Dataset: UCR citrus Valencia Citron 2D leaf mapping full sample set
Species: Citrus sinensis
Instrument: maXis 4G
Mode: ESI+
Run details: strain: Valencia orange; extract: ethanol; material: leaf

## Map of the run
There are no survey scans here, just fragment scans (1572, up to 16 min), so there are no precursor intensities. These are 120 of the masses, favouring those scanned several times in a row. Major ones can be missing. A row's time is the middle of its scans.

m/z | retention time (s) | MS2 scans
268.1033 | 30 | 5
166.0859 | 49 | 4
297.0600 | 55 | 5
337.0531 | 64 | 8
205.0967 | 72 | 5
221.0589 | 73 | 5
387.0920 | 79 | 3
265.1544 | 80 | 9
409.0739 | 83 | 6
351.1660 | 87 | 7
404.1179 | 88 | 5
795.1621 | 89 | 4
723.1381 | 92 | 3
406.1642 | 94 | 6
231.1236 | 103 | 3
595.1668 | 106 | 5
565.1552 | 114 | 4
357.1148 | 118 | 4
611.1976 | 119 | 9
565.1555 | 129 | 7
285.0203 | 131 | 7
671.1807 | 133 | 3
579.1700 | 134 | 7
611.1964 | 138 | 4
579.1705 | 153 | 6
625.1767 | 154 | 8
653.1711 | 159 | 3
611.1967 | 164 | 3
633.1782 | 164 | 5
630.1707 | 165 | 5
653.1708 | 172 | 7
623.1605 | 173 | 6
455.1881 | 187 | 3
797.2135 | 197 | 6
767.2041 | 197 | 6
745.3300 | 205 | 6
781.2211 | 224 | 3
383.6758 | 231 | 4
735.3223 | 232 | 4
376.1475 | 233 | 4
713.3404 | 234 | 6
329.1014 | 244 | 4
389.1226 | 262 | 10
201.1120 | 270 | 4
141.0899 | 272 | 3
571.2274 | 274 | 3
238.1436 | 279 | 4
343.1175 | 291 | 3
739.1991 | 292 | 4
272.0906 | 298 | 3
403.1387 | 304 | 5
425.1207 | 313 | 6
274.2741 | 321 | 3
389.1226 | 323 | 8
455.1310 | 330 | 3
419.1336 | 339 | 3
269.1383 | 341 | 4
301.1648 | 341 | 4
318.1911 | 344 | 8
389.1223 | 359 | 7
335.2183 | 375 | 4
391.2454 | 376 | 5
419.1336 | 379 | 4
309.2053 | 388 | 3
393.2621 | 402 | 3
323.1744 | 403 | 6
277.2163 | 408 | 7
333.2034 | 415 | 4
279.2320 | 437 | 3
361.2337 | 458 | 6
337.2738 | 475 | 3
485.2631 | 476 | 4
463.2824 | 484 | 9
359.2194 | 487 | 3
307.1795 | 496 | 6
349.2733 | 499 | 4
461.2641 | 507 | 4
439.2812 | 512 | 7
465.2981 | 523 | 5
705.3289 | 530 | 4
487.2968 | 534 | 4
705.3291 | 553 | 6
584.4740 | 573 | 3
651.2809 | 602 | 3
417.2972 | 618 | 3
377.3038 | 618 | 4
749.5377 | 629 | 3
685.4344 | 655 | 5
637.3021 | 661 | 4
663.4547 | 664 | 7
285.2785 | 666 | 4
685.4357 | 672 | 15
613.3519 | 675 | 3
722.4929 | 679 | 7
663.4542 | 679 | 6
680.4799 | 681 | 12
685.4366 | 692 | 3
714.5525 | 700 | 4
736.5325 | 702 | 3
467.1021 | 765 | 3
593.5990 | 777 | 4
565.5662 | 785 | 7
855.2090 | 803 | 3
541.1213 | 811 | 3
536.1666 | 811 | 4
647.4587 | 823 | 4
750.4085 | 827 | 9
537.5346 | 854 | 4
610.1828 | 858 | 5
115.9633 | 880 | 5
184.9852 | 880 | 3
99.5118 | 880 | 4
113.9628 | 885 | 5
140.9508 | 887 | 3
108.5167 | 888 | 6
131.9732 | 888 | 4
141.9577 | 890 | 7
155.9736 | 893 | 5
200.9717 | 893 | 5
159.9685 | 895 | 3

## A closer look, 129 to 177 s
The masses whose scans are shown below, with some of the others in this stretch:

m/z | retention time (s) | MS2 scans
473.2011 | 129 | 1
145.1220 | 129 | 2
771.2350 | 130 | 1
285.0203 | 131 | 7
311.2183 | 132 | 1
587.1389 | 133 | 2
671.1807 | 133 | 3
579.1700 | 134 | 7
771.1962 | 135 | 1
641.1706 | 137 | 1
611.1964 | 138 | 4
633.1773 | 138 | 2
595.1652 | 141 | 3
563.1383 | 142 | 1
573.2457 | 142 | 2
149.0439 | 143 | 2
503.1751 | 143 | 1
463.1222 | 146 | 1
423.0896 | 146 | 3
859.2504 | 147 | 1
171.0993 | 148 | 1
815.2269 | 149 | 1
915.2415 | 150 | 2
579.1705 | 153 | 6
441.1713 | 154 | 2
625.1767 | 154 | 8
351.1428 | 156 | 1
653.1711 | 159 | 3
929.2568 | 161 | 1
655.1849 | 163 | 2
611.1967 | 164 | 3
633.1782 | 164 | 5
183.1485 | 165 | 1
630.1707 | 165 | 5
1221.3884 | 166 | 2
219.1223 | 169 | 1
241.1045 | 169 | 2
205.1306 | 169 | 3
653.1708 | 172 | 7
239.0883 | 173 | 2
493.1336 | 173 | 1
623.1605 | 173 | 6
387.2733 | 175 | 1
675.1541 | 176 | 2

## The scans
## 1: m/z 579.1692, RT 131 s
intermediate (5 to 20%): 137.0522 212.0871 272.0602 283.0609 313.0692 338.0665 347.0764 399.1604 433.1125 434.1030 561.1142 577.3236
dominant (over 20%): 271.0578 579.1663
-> C27H31O14+; most likely C27H30O14 as [M+H]+. No structure assigned. Class: Flavonoids.
Structure candidates for C27H30O14 [M+H]+, most likely first:
- 13% Isorhoifolin, CC1OC(OCC2OC(Oc3cc(O)c4c(=O)cc(-c5ccc(O)cc5)oc4c3)C(O)C(O)C2O)C(O)C(O)C1O
- 87% other
Peaks:
- 579.1663 C27H31O14+ precursor
- 433.1125 C21H21O10+
- 347.0764 C17H15O8+
- 313.0692 C17H13O6+
- 283.0609 C16H11O5+
- 271.0578 C15H11O5+

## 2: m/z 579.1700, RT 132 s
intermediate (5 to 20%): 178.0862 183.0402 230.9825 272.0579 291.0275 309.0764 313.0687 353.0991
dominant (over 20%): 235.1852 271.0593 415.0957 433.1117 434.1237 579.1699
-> The ion is C27H31O14+.
Peaks:
- 579.1699 C27H31O14+ precursor
- 433.1117 C21H21O10+
- 353.0991 C20H17O6+
- 313.0687 C17H13O6+
- 309.0764 C18H13O5+
- 271.0593 C15H11O5+

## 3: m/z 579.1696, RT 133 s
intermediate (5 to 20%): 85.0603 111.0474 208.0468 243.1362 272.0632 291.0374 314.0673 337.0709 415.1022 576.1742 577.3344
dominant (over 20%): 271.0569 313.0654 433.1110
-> C27H31O14+; most likely C27H30O14 as [M+H]+. No structure assigned.

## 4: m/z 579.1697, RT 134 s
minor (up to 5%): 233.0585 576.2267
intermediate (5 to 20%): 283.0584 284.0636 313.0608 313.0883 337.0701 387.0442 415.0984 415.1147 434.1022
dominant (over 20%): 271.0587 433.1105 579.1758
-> C27H31O14+; most likely C27H30O14 as [M+H]+. No structure assigned.
Peaks:
- 579.1758 C27H31O14+ precursor
- 433.1105 C21H21O10+
- 415.1147 C25H19O6+
- 415.0984 C21H19O9+
- 337.0701 C19H13O6+
- 313.0883 C14H17O8+
- 283.0584 C16H11O5+
- 271.0587 C15H11O5+
- 233.0585 C16H9O2+

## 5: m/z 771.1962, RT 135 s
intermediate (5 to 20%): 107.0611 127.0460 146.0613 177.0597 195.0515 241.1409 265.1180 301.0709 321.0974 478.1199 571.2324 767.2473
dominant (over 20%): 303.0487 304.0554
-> Best ion formula, uncertain: C33H39O21+.
Peaks:
- 321.0974 C16H17O7+
- 303.0487 C15H11O7+
- 301.0709 C16H13O6+
- 241.1409 C13H21O4+

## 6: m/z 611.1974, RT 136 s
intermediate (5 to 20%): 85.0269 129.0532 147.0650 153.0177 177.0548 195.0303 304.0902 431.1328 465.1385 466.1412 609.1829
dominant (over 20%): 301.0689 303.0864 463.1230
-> [M+H]+ of C28H34O15. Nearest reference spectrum Hesperidin, COc1ccc(C2CC(=O)c3c(O)cc(OC4OC(COC5OC(C)C(O)C(O)C5O)C(O)C(O)C4O)cc3O2)cc1O; the fit is partial, so an isomer is as likely. Alternative with the same formula: Neohesperidin (COc1ccc(C2CC(=O)c3c(O)cc(OC4OC(CO)C(O)C(O)C4OC4OC(C)C(O)C(O)C4O)cc3O2)cc1O). Class: Phenylpropanoids and polyketides > Flavonoids.
Peaks:
- 465.1385 C22H25O11+
- 431.1328 C22H23O9+
- 303.0864 C16H15O6+
- 177.0548 C10H9O3+
- 153.0177 C7H5O4+
- 147.0650 C6H11O4+
- 129.0532 C6H9O3+
- 85.0269 C4H5O2+

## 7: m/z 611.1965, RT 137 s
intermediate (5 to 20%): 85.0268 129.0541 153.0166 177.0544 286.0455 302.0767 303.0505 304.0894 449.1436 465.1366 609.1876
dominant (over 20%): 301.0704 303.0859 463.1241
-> Tentatively Hesperidin, COc1ccc(C2CC(=O)c3c(O)cc(OC4OC(COC5OC(C)C(O)C(O)C5O)C(O)C(O)C4O)cc3O2)cc1O or a related isomer (C28H34O15, [M+H]+). Class: Flavonoids.
Peaks:
- 465.1366 C22H25O11+
- 463.1241 C22H23O11+
- 449.1436 C22H25O10+
- 303.0859 C16H15O6+
- 303.0505 C15H11O7+
- 301.0704 C16H13O6+
- 177.0544 C10H9O3+
- 153.0166 C7H5O4+
- 129.0541 C6H9O3+
- 85.0268 C4H5O2+

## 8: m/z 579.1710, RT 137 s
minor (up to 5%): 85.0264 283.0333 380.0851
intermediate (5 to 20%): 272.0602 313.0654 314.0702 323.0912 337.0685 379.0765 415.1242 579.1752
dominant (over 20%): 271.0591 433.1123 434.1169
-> Tentatively Isorhoifolin, CC1OC(OCC2OC(Oc3cc(O)c4c(=O)cc(-c5ccc(O)cc5)oc4c3)C(O)C(O)C2O)C(O)C(O)C1O or a related isomer (C27H30O14, [M+H]+).
Peaks:
- 579.1752 C27H31O14+ precursor
- 433.1123 C21H21O10+
- 415.1242 C18H23O11+
- 337.0685 C19H13O6+
- 323.0912 C19H15O5+
- 271.0591 C15H11O5+

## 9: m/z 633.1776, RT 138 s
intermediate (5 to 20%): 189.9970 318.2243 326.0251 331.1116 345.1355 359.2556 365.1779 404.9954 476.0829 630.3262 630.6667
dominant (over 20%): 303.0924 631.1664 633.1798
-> Comes out with scan 6, and together they fit one molecule, C28H34O15, as [M+H]+ there and [M+Na]+ here. Tentatively Hesperidin, COc1ccc(C2CC(=O)c3c(O)cc(OC4OC(COC5OC(C)C(O)C(O)C5O)C(O)C(O)C4O)cc3O2)cc1O or a related isomer (C28H34O15, [M+Na]+). This scan alone may not settle the call.
Structure candidates for C28H34O15 [M+Na]+, most likely first:
- 26% Hesperidin, COc1ccc(C2CC(=O)c3c(O)cc(OC4OC(COC5OC(C)C(O)C(O)C5O)C(O)C(O)C4O)cc3O2)cc1O
- 5% Clematin, COc1cc(C2CC(=O)c3c(O)cc(OC4OC(COC5OC(C)C(O)C(O)C5O)C(O)C(O)C4O)cc3O2)ccc1O
- 69% other
Peaks:
- 633.1798 C28H34NaO15+ precursor
- 404.9954 C13H9O15+
- 345.1355 C12H25O11+
- 303.0924 C9H19O11+

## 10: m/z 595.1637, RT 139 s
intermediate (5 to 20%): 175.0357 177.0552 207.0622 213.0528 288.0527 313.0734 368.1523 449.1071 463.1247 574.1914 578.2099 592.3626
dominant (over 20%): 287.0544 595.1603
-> The ion is C27H31O15+.
Peaks:
- 595.1603 C27H31O15+ precursor
- 463.1247 C22H23O11+
- 449.1071 C21H21O11+
- 313.0734 C10H17O11+
- 287.0544 C15H11O6+
- 213.0528 C13H9O3+
- 177.0552 C10H9O3+

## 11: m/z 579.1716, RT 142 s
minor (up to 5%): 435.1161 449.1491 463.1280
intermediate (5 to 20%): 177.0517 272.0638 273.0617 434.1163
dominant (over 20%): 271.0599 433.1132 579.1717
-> Tentatively Isorhoifolin, CC1OC(OCC2OC(Oc3cc(O)c4c(=O)cc(-c5ccc(O)cc5)oc4c3)C(O)C(O)C2O)C(O)C(O)C1O or a related isomer (C27H30O14, [M+H]+).
Peaks:
- 579.1717 C27H31O14+ precursor
- 433.1132 C21H21O10+
- 271.0599 C15H11O5+

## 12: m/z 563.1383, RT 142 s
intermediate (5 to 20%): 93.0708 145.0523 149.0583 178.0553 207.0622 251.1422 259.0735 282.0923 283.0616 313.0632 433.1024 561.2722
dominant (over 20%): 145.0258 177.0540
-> Best ion formula, uncertain: C26H27O14+.
Peaks:
- 283.0616 C16H11O5+
- 259.0735 C18H11O2+
- 251.1422 C18H19O+
- 177.0540 C10H9O3+
- 149.0583 C9H9O2+
- 93.0708 C7H9+

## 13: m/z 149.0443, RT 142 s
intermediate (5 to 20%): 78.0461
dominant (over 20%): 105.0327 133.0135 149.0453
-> Best ion formula, uncertain: C5H9O5+. This scan alone may not settle the call.
Peaks:
- 149.0453 C5H9O5+ precursor
- 133.0135 C4H5O5+ (CH4 lost)

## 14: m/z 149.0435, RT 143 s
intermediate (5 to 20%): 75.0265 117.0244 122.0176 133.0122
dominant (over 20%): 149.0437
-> Best ion formula, uncertain: C5H9O5+. This scan alone may not settle the call.

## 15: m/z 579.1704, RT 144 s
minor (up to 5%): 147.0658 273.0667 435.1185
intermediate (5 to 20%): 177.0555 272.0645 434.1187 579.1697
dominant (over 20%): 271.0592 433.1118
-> Tentatively Isorhoifolin, CC1OC(OCC2OC(Oc3cc(O)c4c(=O)cc(-c5ccc(O)cc5)oc4c3)C(O)C(O)C2O)C(O)C(O)C1O or a related isomer (C27H30O14, [M+H]+).
Peaks:
- 579.1697 C27H31O14+ precursor
- 433.1118 C21H21O10+
- 271.0592 C15H11O5+
- 177.0555 C10H9O3+
- 147.0658 C6H11O4+

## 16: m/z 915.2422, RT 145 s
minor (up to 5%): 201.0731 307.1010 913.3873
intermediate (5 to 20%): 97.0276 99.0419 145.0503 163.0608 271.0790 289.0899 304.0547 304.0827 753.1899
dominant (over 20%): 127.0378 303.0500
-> C39H47O25+; most likely C39H46O25 as [M+H]+. No structure assigned.
Peaks:
- 307.1010 C12H19O9+
- 303.0500 C15H11O7+
- 289.0899 C12H17O8+
- 271.0790 C12H15O7+
- 163.0608 C6H11O5+
- 145.0503 C6H9O4+
- 127.0378 C6H7O3+
- 97.0276 C5H5O2+

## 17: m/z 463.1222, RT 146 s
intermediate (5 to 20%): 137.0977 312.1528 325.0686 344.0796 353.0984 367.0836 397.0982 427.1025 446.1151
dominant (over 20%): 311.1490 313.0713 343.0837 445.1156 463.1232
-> The ion is C22H23O11+. This scan alone may not settle the call.

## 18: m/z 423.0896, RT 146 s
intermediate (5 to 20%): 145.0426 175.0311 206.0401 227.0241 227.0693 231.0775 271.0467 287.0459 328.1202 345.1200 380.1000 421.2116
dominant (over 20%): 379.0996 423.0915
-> Best ion formula, uncertain: C17H20NaO11+. This scan alone may not settle the call.

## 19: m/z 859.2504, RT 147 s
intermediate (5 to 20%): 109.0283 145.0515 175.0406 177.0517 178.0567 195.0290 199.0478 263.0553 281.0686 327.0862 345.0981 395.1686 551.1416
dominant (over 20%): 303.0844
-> The ion is C37H47O23+.
Peaks:
- 395.1686 C20H27O8+
- 345.0981 C18H17O7+
- 327.0862 C18H15O6+
- 303.0844 C16H15O6+
- 263.0553 C13H11O6+
- 195.0290 C9H7O5+
- 109.0283 C6H5O2+

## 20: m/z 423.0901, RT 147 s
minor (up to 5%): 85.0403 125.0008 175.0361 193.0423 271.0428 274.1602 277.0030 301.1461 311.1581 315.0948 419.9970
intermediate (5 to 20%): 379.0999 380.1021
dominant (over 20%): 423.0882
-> Best ion formula, uncertain: C17H20NaO11+. This scan alone may not settle the call.

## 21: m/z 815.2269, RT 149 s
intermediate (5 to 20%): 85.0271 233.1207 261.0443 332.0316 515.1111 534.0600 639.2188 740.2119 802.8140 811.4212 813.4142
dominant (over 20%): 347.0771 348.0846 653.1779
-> Best ion formula, uncertain: C35H43O22+.
Structure candidates for C35H42O22 [M+H]+, most likely first:
- 11% COc1cc(-c2oc3c(OC)c(O)cc(O)c3c(=O)c2OC2OC(COC(=O)CC(C)(O)CC(=O)OC3OC(CO)C(O)C(O)C3O)C(O)C(O)C2O)ccc1O
- 89% other
Peaks:
- 515.1111 C14H27O20+
- 347.0771 C17H15O8+
- 261.0443 C6H13O11+
- 85.0271 C4H5O2+

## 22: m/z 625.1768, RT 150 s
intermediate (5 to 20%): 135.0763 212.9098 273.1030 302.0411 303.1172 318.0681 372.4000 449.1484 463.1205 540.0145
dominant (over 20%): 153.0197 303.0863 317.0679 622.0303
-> The ion is C28H33O16+.

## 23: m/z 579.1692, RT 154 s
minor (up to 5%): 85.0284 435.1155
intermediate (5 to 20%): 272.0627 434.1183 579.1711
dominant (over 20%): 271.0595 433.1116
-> Tentatively Isorhoifolin, CC1OC(OCC2OC(Oc3cc(O)c4c(=O)cc(-c5ccc(O)cc5)oc4c3)C(O)C(O)C2O)C(O)C(O)C1O or a related isomer (C27H30O14, [M+H]+).
Peaks:
- 579.1711 C27H31O14+ precursor
- 433.1116 C21H21O10+
- 271.0595 C15H11O5+

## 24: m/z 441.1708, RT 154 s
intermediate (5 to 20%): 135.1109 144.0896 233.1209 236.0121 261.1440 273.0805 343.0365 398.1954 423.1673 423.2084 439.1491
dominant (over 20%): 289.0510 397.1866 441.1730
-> Best ion formula, uncertain: C19H30NaO10+. This scan alone may not settle the call.

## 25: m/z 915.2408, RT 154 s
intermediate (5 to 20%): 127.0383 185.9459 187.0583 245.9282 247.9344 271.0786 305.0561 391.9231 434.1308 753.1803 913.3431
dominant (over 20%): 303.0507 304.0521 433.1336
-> Best ion formula, uncertain: C39H47O25+. Class: Flavonoids.
Peaks:
- 753.1803 C33H37O20+
- 433.1336 C18H25O12+
- 303.0507 C15H11O7+
- 271.0786 C12H15O7+
- 187.0583 C8H11O5+
- 127.0383 C6H7O3+

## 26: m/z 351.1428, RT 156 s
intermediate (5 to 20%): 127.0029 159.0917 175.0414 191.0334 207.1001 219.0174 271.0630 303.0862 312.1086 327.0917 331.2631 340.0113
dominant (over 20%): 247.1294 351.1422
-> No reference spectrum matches. No confident formula. Small ions: 127.0029 C5H3O4+.

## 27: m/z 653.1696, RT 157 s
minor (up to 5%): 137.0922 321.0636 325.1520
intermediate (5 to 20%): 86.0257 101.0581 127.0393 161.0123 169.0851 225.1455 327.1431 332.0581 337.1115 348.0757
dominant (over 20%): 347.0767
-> Tentatively COc1cc(-c2oc3c(OC)c(O)cc(O)c3c(=O)c2OC2OC(COC(=O)CC(C)(O)CC(=O)O)C(O)C(O)C2O)ccc1O or a related isomer (C29H32O17, [M+H]+).
Peaks:
- 347.0767 C17H15O8+
- 337.1115 C13H21O10+
- 327.1431 C16H23O7+
- 321.0636 C8H17O13+
- 169.0851 C9H13O3+
- 127.0393 C6H7O3+
- 101.0581 C5H9O2+

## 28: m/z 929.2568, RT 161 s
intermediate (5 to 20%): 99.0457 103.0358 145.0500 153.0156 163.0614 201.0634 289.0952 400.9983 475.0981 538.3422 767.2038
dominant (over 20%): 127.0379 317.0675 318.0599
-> C40H49O25+; most likely C40H52O27 as [M+H-2H2O]+. No structure assigned.

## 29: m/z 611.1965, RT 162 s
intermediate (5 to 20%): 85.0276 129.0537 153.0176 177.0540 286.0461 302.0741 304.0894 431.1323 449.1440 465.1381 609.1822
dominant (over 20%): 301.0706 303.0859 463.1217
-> Tentative: Hesperidin (C28H34O15, [M+H]+), c1c(OC2OC(COC3OC(C)C(O)C(O)C3O)C(O)C(O)C2O)cc2c(c1O)C(=O)CC(c1ccc(OC)c(O)c1)O2, or a close isomer. The isomer Neohesperidin (COc1ccc(C2CC(=O)c3c(O)cc(OC4OC(CO)C(O)C(O)C4OC4OC(C)C(O)C(O)C4O)cc3O2)cc1O) fits about as well. (Flavonoids).
Peaks:
- 465.1381 C22H25O11+
- 449.1440 C22H25O10+
- 431.1323 C22H23O9+
- 303.0859 C16H15O6+
- 301.0706 C16H13O6+
- 177.0540 C10H9O3+
- 153.0176 C7H5O4+
- 129.0537 C6H9O3+
- 85.0276 C4H5O2+

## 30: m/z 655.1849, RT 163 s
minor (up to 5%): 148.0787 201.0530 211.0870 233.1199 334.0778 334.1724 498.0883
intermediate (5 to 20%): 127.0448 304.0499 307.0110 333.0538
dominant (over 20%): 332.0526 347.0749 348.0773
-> The ion is C29H35O17+.
Peaks:
- 347.0749 C17H15O8+
- 201.0530 C12H9O3+

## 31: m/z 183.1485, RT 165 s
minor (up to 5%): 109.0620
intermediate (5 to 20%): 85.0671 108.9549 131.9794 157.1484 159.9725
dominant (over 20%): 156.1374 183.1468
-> C10H19N2O+; most likely C10H18N2O as [M+H]+. No structure assigned.
Structure candidates for C10H18N2O [M+H]+, most likely first:
- 4% 2-methyl-2-(oxolan-2-ylmethylamino)butanenitrile, CCC(C)(C#N)NCC1CCCO1
- 3% 2-(oxolan-2-ylmethylamino)pentanenitrile, CCCC(C#N)NCC1CCCO1
- 3% CN(CC1CCCO1)C(C)(C)C#N
- 90% other
Peaks:
- 183.1468 C10H19N2O+ precursor
- 156.1374 C9H18NO+ (HCN lost)

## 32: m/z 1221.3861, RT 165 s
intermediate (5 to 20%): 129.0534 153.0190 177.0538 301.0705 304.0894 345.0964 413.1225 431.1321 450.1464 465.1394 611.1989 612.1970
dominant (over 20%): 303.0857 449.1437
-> Appears at about the same time as scan 29, and the two masses fit one molecule, C28H34O15, as [M+H]+ there and [2M+H]+ here. That would make the ion C56H69O30+.
Peaks:
- 465.1394 C22H25O11+
- 449.1437 C22H25O10+
- 431.1321 C22H23O9+
- 413.1225 C22H21O8+
- 345.0964 C18H17O7+
- 303.0857 C16H15O6+
- 301.0705 C16H13O6+
- 177.0538 C10H9O3+
- 153.0190 C7H5O4+
- 129.0534 C6H9O3+

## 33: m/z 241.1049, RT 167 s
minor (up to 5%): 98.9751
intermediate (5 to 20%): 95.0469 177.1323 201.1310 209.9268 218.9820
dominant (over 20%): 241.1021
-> The ion is C10H18NaO5+. This ion alone may not settle the call.

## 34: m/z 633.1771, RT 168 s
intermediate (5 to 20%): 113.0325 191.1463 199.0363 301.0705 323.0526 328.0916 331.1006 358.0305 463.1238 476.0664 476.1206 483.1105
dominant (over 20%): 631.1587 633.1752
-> Comes out with scan 29, and the two masses fit one molecule, C28H34O15, as [M+H]+ there and [M+Na]+ here. The ion is then C28H34NaO15+.
Peaks:
- 633.1752 C28H34NaO15+ precursor
- 463.1238 C22H23O11+
- 301.0705 C16H13O6+
- 199.0363 C10H8NaO3+

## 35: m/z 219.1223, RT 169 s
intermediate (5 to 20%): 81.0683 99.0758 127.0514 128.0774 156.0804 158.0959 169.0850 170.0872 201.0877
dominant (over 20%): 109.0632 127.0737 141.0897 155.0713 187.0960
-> C10H19O5+; most likely C10H18O5 as [M+H]+. No structure assigned. This scan alone may not settle the call.
Peaks:
- 187.0960 C9H15O4+ (CH4O lost)
- 169.0850 C9H13O3+
- 141.0897 C8H13O2+ (C2H6O3 lost)
- 127.0737 C7H11O2+ (C3H8O3 lost)
- 109.0632 C7H9O+
- 81.0683 C6H9+

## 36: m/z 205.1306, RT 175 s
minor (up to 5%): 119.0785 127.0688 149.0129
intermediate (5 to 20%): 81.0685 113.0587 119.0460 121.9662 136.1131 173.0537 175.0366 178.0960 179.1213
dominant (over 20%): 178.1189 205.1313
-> Elutes with scan 31, and together they fit one molecule, C10H18N2O, as [M+H]+ there and [M+Na]+ here. The ion is then C10H18N2NaO+.

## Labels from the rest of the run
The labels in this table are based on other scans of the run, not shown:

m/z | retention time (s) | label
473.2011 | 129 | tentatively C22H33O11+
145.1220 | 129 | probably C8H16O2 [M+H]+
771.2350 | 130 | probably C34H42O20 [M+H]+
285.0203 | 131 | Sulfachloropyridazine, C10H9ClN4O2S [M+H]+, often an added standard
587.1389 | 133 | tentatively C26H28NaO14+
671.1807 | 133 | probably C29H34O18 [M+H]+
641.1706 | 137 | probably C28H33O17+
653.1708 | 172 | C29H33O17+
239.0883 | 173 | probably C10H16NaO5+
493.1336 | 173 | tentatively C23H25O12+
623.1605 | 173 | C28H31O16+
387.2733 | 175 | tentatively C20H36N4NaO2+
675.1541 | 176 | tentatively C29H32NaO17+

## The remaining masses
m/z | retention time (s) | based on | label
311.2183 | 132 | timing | probably [2M+Na]+ of the molecule that gives 145.1220 (C8H16O2)
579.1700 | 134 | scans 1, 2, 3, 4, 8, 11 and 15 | tentatively Isorhoifolin or an isomer, C27H30O14 [M+H]+
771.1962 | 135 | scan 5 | tentatively C33H39O21+
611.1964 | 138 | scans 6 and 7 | tentatively Hesperidin or an isomer, C28H34O15 [M+H]+
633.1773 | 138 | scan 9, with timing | probably [M+Na]+ of the molecule that gives 611.1964 (tentatively Hesperidin or an isomer)
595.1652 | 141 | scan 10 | C27H31O15+
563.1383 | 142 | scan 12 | tentatively C26H27O14+
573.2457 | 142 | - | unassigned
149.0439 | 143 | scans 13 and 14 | tentatively C5H9O5+
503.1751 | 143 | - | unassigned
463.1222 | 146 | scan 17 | probably C22H23O11+
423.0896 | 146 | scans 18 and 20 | tentatively C17H20NaO11+
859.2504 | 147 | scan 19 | C37H47O23+
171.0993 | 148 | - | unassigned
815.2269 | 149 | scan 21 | tentatively C35H43O22+
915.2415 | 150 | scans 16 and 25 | probably C39H46O25 [M+H]+
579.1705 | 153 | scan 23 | tentatively Isorhoifolin or an isomer, C27H30O14 [M+H]+
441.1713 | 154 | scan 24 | tentatively C19H30NaO10+
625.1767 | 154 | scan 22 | probably C28H33O16+
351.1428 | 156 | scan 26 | unassigned
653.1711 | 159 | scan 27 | tentatively COc1cc(-c2oc3c(OC)c(O)cc(O)c3c(=O)c2OC2OC(COC(=O)CC(C)(O)CC(=O)O)C(O)C(O)C2O)ccc1O or an isomer, C29H32O17 [M+H]+
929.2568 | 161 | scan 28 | probably C40H52O27 [M+H-2H2O]+
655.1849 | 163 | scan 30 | C29H35O17+
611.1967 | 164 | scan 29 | tentatively Hesperidin or an isomer, C28H34O15 [M+H]+
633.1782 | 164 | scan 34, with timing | probably [M+Na]+ of the molecule that gives 611.1967 (tentatively Hesperidin or an isomer)
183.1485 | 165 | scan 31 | probably C10H18N2O [M+H]+
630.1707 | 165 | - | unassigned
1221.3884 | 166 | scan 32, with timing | probably [2M+H]+ of the molecule that gives 611.1967 (tentatively Hesperidin or an isomer)
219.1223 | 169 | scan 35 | probably C10H18O5 [M+H]+
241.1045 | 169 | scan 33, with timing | probably [M+Na]+ of the molecule that gives 219.1223 (C10H18O5)
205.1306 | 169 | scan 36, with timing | probably [M+Na]+ of the molecule that gives 183.1485 (C10H18N2O)

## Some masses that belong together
- At 129 s, 2 masses probably come from one molecule, C8H16O2: 145.1220 [M+H]+ and 311.2183 [2M+Na]+.
- At 138 s, 2 masses probably come from one molecule, tentatively Hesperidin or an isomer (C28H34O15): 611.1964 [M+H]+ and 633.1773 [M+Na]+.
- At 164 s, 3 masses probably come from one molecule, tentatively Hesperidin or an isomer (C28H34O15): 611.1967 [M+H]+, 633.1782 [M+Na]+ and 1221.3884 [2M+H]+.
- At 165 s, 2 masses probably come from one molecule, C10H18N2O: 183.1485 [M+H]+ and 205.1306 [M+Na]+.
- At 169 s, 2 masses probably come from one molecule, C10H18O5: 219.1223 [M+H]+ and 241.1045 [M+Na]+.